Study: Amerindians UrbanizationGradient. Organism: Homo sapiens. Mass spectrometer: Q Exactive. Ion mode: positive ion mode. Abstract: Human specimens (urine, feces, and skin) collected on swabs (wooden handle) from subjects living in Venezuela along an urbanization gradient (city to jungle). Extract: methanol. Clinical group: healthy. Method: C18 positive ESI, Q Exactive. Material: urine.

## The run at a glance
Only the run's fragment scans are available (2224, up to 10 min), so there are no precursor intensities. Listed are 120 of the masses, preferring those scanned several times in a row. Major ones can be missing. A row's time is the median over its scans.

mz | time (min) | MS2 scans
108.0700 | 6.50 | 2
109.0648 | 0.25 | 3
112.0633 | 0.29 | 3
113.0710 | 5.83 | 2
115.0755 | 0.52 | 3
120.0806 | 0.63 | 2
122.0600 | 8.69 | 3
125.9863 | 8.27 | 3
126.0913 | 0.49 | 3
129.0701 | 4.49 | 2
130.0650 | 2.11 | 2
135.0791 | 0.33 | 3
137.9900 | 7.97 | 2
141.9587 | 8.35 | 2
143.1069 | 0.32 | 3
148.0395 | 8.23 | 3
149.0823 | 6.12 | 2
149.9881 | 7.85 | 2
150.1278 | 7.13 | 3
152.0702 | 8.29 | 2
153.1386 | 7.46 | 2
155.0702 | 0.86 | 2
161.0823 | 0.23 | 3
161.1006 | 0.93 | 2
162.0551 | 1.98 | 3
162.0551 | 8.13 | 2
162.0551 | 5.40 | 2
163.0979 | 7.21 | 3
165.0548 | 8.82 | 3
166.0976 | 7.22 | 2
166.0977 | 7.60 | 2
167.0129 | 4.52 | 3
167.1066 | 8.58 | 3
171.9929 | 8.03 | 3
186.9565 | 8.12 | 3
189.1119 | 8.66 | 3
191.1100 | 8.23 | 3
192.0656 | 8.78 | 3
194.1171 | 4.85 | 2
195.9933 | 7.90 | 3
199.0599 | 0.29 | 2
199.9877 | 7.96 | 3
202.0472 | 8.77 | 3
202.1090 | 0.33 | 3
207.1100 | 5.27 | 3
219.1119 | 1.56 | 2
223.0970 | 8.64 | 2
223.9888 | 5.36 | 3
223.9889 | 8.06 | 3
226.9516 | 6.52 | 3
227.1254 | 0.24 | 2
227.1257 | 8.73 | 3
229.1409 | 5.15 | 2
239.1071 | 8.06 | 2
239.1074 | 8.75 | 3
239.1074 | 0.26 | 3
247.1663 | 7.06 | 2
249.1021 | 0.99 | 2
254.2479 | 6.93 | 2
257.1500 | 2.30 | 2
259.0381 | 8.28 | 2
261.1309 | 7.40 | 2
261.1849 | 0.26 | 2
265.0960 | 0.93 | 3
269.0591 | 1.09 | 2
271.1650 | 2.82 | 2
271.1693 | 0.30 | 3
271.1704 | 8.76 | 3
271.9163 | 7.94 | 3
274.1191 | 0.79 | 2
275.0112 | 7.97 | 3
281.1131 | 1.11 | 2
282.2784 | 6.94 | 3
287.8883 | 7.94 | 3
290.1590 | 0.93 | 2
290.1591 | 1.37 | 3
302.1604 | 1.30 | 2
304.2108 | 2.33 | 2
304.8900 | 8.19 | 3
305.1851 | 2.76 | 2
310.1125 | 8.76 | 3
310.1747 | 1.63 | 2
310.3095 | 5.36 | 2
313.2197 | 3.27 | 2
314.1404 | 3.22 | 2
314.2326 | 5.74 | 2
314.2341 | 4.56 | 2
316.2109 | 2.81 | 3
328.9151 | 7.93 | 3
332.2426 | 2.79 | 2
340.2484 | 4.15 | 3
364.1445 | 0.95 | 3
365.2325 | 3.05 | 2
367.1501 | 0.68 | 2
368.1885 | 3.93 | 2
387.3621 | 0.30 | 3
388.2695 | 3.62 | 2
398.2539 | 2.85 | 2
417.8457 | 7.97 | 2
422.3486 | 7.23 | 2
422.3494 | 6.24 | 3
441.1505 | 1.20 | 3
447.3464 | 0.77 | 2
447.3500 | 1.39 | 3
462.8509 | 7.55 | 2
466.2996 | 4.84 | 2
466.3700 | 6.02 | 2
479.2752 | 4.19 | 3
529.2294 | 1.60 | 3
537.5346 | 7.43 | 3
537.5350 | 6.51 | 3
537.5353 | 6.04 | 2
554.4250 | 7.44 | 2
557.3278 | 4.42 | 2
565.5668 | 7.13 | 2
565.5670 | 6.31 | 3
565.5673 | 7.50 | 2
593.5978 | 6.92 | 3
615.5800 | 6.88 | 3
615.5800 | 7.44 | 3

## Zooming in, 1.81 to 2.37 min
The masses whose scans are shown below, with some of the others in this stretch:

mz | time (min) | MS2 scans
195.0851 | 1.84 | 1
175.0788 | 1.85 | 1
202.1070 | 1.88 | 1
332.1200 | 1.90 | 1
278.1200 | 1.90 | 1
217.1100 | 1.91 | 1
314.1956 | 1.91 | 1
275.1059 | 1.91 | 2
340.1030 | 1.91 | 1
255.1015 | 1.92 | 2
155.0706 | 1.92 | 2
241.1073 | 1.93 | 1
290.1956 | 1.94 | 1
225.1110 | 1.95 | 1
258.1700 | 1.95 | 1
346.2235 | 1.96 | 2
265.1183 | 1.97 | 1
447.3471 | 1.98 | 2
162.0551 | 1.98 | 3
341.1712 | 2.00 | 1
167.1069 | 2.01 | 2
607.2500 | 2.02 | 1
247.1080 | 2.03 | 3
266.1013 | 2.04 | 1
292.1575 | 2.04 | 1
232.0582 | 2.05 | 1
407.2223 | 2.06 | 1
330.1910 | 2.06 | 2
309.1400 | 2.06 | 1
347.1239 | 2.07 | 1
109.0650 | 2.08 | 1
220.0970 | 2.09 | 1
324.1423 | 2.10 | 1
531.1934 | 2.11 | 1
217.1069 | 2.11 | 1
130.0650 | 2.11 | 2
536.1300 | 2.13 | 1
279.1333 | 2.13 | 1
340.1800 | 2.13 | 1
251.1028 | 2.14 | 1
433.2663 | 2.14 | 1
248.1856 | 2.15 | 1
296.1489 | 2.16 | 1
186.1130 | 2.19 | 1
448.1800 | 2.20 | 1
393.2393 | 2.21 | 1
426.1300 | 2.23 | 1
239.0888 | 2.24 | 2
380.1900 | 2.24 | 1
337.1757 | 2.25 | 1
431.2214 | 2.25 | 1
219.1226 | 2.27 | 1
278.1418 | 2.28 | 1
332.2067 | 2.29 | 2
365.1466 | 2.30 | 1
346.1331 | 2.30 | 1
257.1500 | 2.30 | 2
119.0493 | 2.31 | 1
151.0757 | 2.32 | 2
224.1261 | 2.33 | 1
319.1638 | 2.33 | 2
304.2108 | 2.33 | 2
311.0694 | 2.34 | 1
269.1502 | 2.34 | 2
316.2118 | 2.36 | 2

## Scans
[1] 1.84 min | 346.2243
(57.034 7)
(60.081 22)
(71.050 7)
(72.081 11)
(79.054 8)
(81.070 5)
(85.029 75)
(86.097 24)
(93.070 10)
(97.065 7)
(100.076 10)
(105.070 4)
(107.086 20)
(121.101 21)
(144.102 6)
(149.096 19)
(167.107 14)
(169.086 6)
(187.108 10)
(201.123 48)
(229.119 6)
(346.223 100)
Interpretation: Level 3: CAR 10:1;O2 | C17H31NO6 | [M+H]+.

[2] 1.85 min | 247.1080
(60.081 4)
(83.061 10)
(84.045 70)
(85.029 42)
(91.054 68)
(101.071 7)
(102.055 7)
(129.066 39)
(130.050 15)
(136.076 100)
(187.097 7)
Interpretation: Peaks explained: 136.076 C8H10NO+, 84.045 C4H6NO+. Phenylacetylglutamine, NC(=O)CCC(NC(=O)Cc1ccccc1)C(=O)O; C13H16N2O4, [M+H-H2O]+. No standard was run. Class: Carboxylic acids and derivatives.
Chance of each structure: 0.90 Phenylacetylglutamine, NC(=O)CCC(NC(=O)Cc1ccccc1)C(=O)O as [M+H-H2O]+; 0.07 Antineoplaston A10, O=C1CCC(NC(=O)Cc2ccccc2)C(=O)N1 as [M+H]+; 0.03 not listed

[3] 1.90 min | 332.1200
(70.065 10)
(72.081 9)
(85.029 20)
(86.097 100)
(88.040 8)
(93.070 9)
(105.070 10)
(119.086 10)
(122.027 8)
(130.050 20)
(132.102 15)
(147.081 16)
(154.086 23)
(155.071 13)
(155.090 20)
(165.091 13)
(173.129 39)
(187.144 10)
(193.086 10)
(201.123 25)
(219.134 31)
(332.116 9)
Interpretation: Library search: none. No confident formula. Small ions: 130.050 C5H8NO3+, 105.070 C8H9+, 86.097 C5H12N+, 85.029 C4H5O2+, 70.065 C4H8N+. Often a marker: 86.097 (leucine or isoleucine immonium); isomers are possible.

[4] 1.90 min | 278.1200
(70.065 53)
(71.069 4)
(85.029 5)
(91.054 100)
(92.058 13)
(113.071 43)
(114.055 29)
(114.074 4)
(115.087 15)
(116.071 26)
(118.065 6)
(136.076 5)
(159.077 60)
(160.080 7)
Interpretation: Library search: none. No confident formula. Small ions: 118.065 C8H8N+, 116.071 C5H10NO2+, 114.055 C5H8NO2+, 91.054 C7H7+, 70.065 C4H8N+. Often a marker: 91.054 (benzyl or tropylium), 70.065 (proline immonium); isomers are possible.

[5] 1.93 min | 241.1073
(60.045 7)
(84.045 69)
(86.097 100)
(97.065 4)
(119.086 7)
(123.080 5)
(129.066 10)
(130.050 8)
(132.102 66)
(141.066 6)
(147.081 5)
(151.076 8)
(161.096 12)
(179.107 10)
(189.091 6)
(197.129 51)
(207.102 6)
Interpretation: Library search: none. No confident formula. Small ions: 119.086 C9H11+, 86.097 C5H12N+, 84.045 C4H6NO+, 60.045 C2H6NO+. Often a marker: 86.097 (leucine or isoleucine immonium), 84.045 (glutamate or glutamine fragment); isomers are possible.

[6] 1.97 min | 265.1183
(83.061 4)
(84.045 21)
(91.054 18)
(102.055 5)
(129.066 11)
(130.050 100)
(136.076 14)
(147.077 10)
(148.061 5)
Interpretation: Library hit: Phenylacetylglutamine; C13H16N2O4; [M+H]+; c1(CC(=O)NC(CCC(N)=O)C(=O)O)ccccc1.

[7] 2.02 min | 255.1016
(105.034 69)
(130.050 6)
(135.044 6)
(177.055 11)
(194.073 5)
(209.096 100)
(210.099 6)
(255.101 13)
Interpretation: Assigned ions: 209.096 C15H13O+, 177.055 C10H9O3+, 105.034 C7H5O+. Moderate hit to Ketoprofen, CC(C(=O)O)c1cccc(C(=O)c2ccccc2)c1; C16H14O3 as [M+H]+. The formula is firmer than the structure. Belongs to Benzene and substituted derivatives.

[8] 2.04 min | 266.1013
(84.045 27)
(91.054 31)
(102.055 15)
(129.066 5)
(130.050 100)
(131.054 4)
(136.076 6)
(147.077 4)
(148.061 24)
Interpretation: [M+H]+, C13H15NO5, O=C(O)CCC(NC(=O)Cc1ccccc1)C(=O)O, N-Phenylacetylglutamic acid [level 2]. Belongs to Carboxylic acids and derivatives.

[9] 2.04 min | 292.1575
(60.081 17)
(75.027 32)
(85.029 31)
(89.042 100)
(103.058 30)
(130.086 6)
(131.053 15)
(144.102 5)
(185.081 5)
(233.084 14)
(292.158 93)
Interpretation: Tentative composition C13H26NO4S+. This scan alone may not settle the call.

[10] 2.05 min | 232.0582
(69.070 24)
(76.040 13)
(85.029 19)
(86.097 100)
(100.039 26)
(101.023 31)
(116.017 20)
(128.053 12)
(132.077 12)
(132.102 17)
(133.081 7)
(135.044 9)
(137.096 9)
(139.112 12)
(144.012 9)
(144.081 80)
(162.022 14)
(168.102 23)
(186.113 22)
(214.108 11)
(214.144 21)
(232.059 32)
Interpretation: Ion formula C10H11NNaO4+; adduct and structure open. This ion alone may not settle the call.

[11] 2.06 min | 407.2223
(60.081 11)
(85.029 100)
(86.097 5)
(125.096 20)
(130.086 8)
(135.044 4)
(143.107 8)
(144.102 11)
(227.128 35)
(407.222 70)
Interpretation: Assigned ions: 227.128 C12H19O4+, 144.102 C7H14NO2+, 143.107 C8H15O2+, 125.096 C8H13O+, 85.029 C4H5O2+, 60.081 C3H10N+. C18H35N2O6S+; most likely C18H34N2O6S as [M+H]+. No structure assigned.
Chance of each structure for C18H34N2O6S [M+H]+: 0.19 CCCCCC(CC(=O)OC(CC(=O)[O-])C[N+](C)(C)C)SCC(N)C(=O)O (in silico); 0.81 not listed

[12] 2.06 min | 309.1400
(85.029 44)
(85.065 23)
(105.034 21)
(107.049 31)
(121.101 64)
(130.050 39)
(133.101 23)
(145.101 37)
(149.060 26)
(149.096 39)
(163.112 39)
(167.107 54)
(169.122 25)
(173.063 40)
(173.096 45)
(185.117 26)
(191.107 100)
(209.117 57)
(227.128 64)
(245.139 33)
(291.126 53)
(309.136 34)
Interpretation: Tentative composition C13H22N2NaO5+. This ion alone may not settle the call.

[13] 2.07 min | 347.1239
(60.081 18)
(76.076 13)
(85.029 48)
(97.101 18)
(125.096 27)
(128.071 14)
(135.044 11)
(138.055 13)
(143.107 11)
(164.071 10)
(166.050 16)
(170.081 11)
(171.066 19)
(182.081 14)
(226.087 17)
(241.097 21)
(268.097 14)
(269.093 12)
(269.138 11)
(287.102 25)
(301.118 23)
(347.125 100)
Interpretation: Tentative composition C17H19N2O6+. This scan alone may not settle the call.

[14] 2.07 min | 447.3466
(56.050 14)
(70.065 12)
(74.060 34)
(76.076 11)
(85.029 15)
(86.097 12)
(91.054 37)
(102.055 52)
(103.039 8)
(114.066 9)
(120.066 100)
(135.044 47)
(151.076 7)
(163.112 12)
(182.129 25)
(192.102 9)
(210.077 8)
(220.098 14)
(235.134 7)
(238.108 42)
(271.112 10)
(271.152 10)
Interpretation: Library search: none. No confident formula. Small ions: 120.066 C4H10NO3+, 102.055 C4H8NO2+, 91.054 C7H7+, 85.029 C4H5O2+, 74.060 C3H8NO+. Often a marker: 91.054 (benzyl or tropylium); isomers are possible.

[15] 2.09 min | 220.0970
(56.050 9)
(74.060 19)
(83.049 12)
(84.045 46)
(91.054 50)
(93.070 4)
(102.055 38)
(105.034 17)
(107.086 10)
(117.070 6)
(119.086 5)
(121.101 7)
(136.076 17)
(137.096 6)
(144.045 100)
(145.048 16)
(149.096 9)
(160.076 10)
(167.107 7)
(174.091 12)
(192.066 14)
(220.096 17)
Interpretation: Ion formula C12H14NO3+; adduct and structure open.

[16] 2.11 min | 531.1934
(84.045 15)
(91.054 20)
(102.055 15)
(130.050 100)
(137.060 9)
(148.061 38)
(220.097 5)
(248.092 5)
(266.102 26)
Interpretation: Appears at about the same time as scan 8, and the two masses fit one molecule, C13H15NO5, as [M+H]+ there and [2M+H]+ here. Without that clue: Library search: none. Candidate ion formulas, none certain: C21H31N4O12+, score 0.20. Small ions: 130.050 C5H8NO3+, 102.055 C4H8NO2+, 91.054 C7H7+, 84.045 C4H6NO+. Often a marker: 91.054 (benzyl or tropylium); isomers are possible.

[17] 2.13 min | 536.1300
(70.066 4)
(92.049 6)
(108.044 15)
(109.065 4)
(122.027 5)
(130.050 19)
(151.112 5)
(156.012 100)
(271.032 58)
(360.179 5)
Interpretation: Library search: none. No confident formula. Small ions: 151.112 C10H15O+, 130.050 C5H8NO3+, 92.049 C6H6N+.

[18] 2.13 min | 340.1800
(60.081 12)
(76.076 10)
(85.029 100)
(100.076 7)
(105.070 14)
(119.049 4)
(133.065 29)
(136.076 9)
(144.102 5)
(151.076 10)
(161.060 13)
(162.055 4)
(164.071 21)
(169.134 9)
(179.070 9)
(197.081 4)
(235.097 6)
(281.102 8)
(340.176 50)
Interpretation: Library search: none. No confident formula. Small ions: 136.076 C8H10NO+, 105.070 C8H9+, 85.029 C4H5O2+, 76.076 C3H10NO+, 60.081 C3H10N+. Often a marker: 85.029 (the acylcarnitine marker); isomers are possible.

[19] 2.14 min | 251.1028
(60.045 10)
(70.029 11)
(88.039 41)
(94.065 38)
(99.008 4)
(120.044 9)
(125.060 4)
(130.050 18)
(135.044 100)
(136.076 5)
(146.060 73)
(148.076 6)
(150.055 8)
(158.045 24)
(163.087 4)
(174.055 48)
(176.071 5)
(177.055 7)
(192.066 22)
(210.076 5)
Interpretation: Assigned product ions: 174.055 C10H8NO2+, 146.060 C9H8NO+, 135.044 C8H7O2+, 88.039 C3H6NO2+. Likely 2-acetamido-4-(2-aminophenyl)-4-oxobutanoic acid, CC(=O)NC(CC(=O)c1ccccc1N)C(=O)O (C12H14N2O4, [M+H]+). Class: Organooxygen compounds.
Chance of each structure for C12H14N2O4 [M+H]+: 0.84 2-acetamido-4-(2-aminophenyl)-4-oxobutanoic acid, CC(=O)NC(CC(=O)c1ccccc1N)C(=O)O; 0.16 not listed

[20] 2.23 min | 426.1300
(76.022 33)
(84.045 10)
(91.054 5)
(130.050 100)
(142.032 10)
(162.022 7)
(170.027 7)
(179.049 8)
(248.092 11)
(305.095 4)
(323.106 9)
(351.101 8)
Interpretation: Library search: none. No confident formula. Small ions: 130.050 C5H8NO3+, 91.054 C7H7+, 84.045 C4H6NO+.

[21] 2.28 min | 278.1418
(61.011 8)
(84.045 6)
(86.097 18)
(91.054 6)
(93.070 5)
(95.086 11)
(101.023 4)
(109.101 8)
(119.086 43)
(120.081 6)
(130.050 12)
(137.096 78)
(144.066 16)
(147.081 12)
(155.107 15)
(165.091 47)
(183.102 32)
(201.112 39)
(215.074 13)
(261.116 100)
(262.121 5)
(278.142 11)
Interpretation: Ion formula C12H24NO4S+; adduct and structure open.

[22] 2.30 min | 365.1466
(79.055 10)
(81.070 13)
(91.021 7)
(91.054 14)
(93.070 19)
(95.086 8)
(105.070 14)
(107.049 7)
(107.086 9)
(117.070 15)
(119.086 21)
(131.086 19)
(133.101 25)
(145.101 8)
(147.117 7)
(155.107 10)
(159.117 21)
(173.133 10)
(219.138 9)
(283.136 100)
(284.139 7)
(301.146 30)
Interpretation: Tentative composition C19H22N2NaO4+. This ion alone may not settle the call.

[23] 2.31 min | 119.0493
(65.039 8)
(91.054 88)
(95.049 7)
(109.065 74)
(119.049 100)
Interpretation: Ion formula C8H7O+; adduct and structure open.

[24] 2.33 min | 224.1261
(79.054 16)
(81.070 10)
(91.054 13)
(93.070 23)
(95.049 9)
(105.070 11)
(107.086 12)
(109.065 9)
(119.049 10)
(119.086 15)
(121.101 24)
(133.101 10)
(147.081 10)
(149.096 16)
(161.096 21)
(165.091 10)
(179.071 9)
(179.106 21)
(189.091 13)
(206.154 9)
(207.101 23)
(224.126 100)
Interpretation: Ion formula C10H19NNaO3+; adduct and structure open. This ion alone may not settle the call.

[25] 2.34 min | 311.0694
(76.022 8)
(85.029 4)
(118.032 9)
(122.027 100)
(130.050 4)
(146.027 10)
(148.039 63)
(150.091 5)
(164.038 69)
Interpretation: C13H15N2O5S+; most likely C13H14N2O5S as [M+H]+. No structure assigned. Class: Carboxylic acids and derivatives.

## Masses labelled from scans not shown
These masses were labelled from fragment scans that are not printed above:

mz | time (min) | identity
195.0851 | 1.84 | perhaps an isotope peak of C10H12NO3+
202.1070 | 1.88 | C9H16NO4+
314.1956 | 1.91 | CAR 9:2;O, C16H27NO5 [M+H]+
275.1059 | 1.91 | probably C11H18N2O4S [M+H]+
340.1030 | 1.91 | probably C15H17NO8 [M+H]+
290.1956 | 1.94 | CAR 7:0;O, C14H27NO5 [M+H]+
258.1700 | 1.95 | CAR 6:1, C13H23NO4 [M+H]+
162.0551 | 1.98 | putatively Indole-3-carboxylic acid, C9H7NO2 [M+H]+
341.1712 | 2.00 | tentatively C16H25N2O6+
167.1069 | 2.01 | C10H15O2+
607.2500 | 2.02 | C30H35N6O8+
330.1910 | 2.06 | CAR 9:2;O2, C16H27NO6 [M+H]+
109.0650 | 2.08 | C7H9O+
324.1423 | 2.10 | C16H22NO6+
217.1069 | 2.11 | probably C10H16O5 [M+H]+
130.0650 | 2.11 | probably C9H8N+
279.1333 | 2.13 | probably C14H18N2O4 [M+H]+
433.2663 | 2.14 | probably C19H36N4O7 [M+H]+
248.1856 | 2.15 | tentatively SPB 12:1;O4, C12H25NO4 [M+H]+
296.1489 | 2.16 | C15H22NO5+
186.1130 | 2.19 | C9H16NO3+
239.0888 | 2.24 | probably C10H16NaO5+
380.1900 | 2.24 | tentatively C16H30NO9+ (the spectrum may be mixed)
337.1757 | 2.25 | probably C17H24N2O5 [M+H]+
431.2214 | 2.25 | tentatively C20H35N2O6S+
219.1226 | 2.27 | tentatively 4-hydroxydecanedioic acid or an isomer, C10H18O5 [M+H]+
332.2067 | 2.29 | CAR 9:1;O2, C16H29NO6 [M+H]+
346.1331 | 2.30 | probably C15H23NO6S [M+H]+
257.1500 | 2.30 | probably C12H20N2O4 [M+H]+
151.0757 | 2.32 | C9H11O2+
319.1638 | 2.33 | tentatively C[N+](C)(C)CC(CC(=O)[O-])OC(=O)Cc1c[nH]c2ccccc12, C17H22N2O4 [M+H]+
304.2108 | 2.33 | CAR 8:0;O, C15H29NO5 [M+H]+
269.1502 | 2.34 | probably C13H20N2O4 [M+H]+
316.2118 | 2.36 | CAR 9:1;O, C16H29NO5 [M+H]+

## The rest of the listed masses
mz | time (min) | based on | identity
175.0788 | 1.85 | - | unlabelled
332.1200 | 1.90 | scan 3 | unlabelled
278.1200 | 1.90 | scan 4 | unlabelled
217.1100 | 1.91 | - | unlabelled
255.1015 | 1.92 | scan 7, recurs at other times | tentatively Ketoprofen or an isomer, C16H14O3 [M+H]+ (perhaps background, or a peak's tail)
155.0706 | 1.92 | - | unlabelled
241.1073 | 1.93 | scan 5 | unlabelled
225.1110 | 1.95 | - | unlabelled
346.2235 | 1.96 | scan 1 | CAR 10:1;O2, C17H31NO6 [M+H]+
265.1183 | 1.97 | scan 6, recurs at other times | putatively Phenylacetylglutamine, C13H16N2O4 [M+H]+ (perhaps background, or a peak's tail)
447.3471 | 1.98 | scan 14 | unlabelled
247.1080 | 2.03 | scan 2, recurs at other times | Phenylacetylglutamine, C13H16N2O4 [M+H-H2O]+ (perhaps background, or a peak's tail)
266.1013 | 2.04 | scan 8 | putatively N-Phenylacetylglutamic acid, C13H15NO5 [M+H]+
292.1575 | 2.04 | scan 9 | tentatively C13H26NO4S+
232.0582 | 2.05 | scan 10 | probably C10H11NNaO4+
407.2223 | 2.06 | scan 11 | probably C18H34N2O6S [M+H]+
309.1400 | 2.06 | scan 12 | tentatively C13H22N2NaO5+
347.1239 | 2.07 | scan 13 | tentatively C17H19N2O6+
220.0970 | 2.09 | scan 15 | C12H14NO3+
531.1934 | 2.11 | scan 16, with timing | probably [2M+H]+ of the molecule that gives 266.1013 (putatively N-Phenylacetylglutamic acid)
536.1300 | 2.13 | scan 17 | unlabelled
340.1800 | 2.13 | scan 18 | unlabelled
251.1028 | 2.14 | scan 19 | likely 2-acetamido-4-(2-aminophenyl)-4-oxobutanoic acid, C12H14N2O4 [M+H]+
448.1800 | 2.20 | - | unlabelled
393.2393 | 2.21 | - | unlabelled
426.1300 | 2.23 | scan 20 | unlabelled
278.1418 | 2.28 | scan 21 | C12H24NO4S+
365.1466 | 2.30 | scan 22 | tentatively C19H22N2NaO4+
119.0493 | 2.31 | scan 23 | C8H7O+
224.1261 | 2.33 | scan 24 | probably C10H19NNaO3+
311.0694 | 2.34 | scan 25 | probably C13H14N2O5S [M+H]+

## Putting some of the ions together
- At 2.04 min, 2 masses probably come from one molecule, putatively N-Phenylacetylglutamic acid (C13H15NO5): 266.1013 [M+H]+ and 531.1934 [2M+H]+.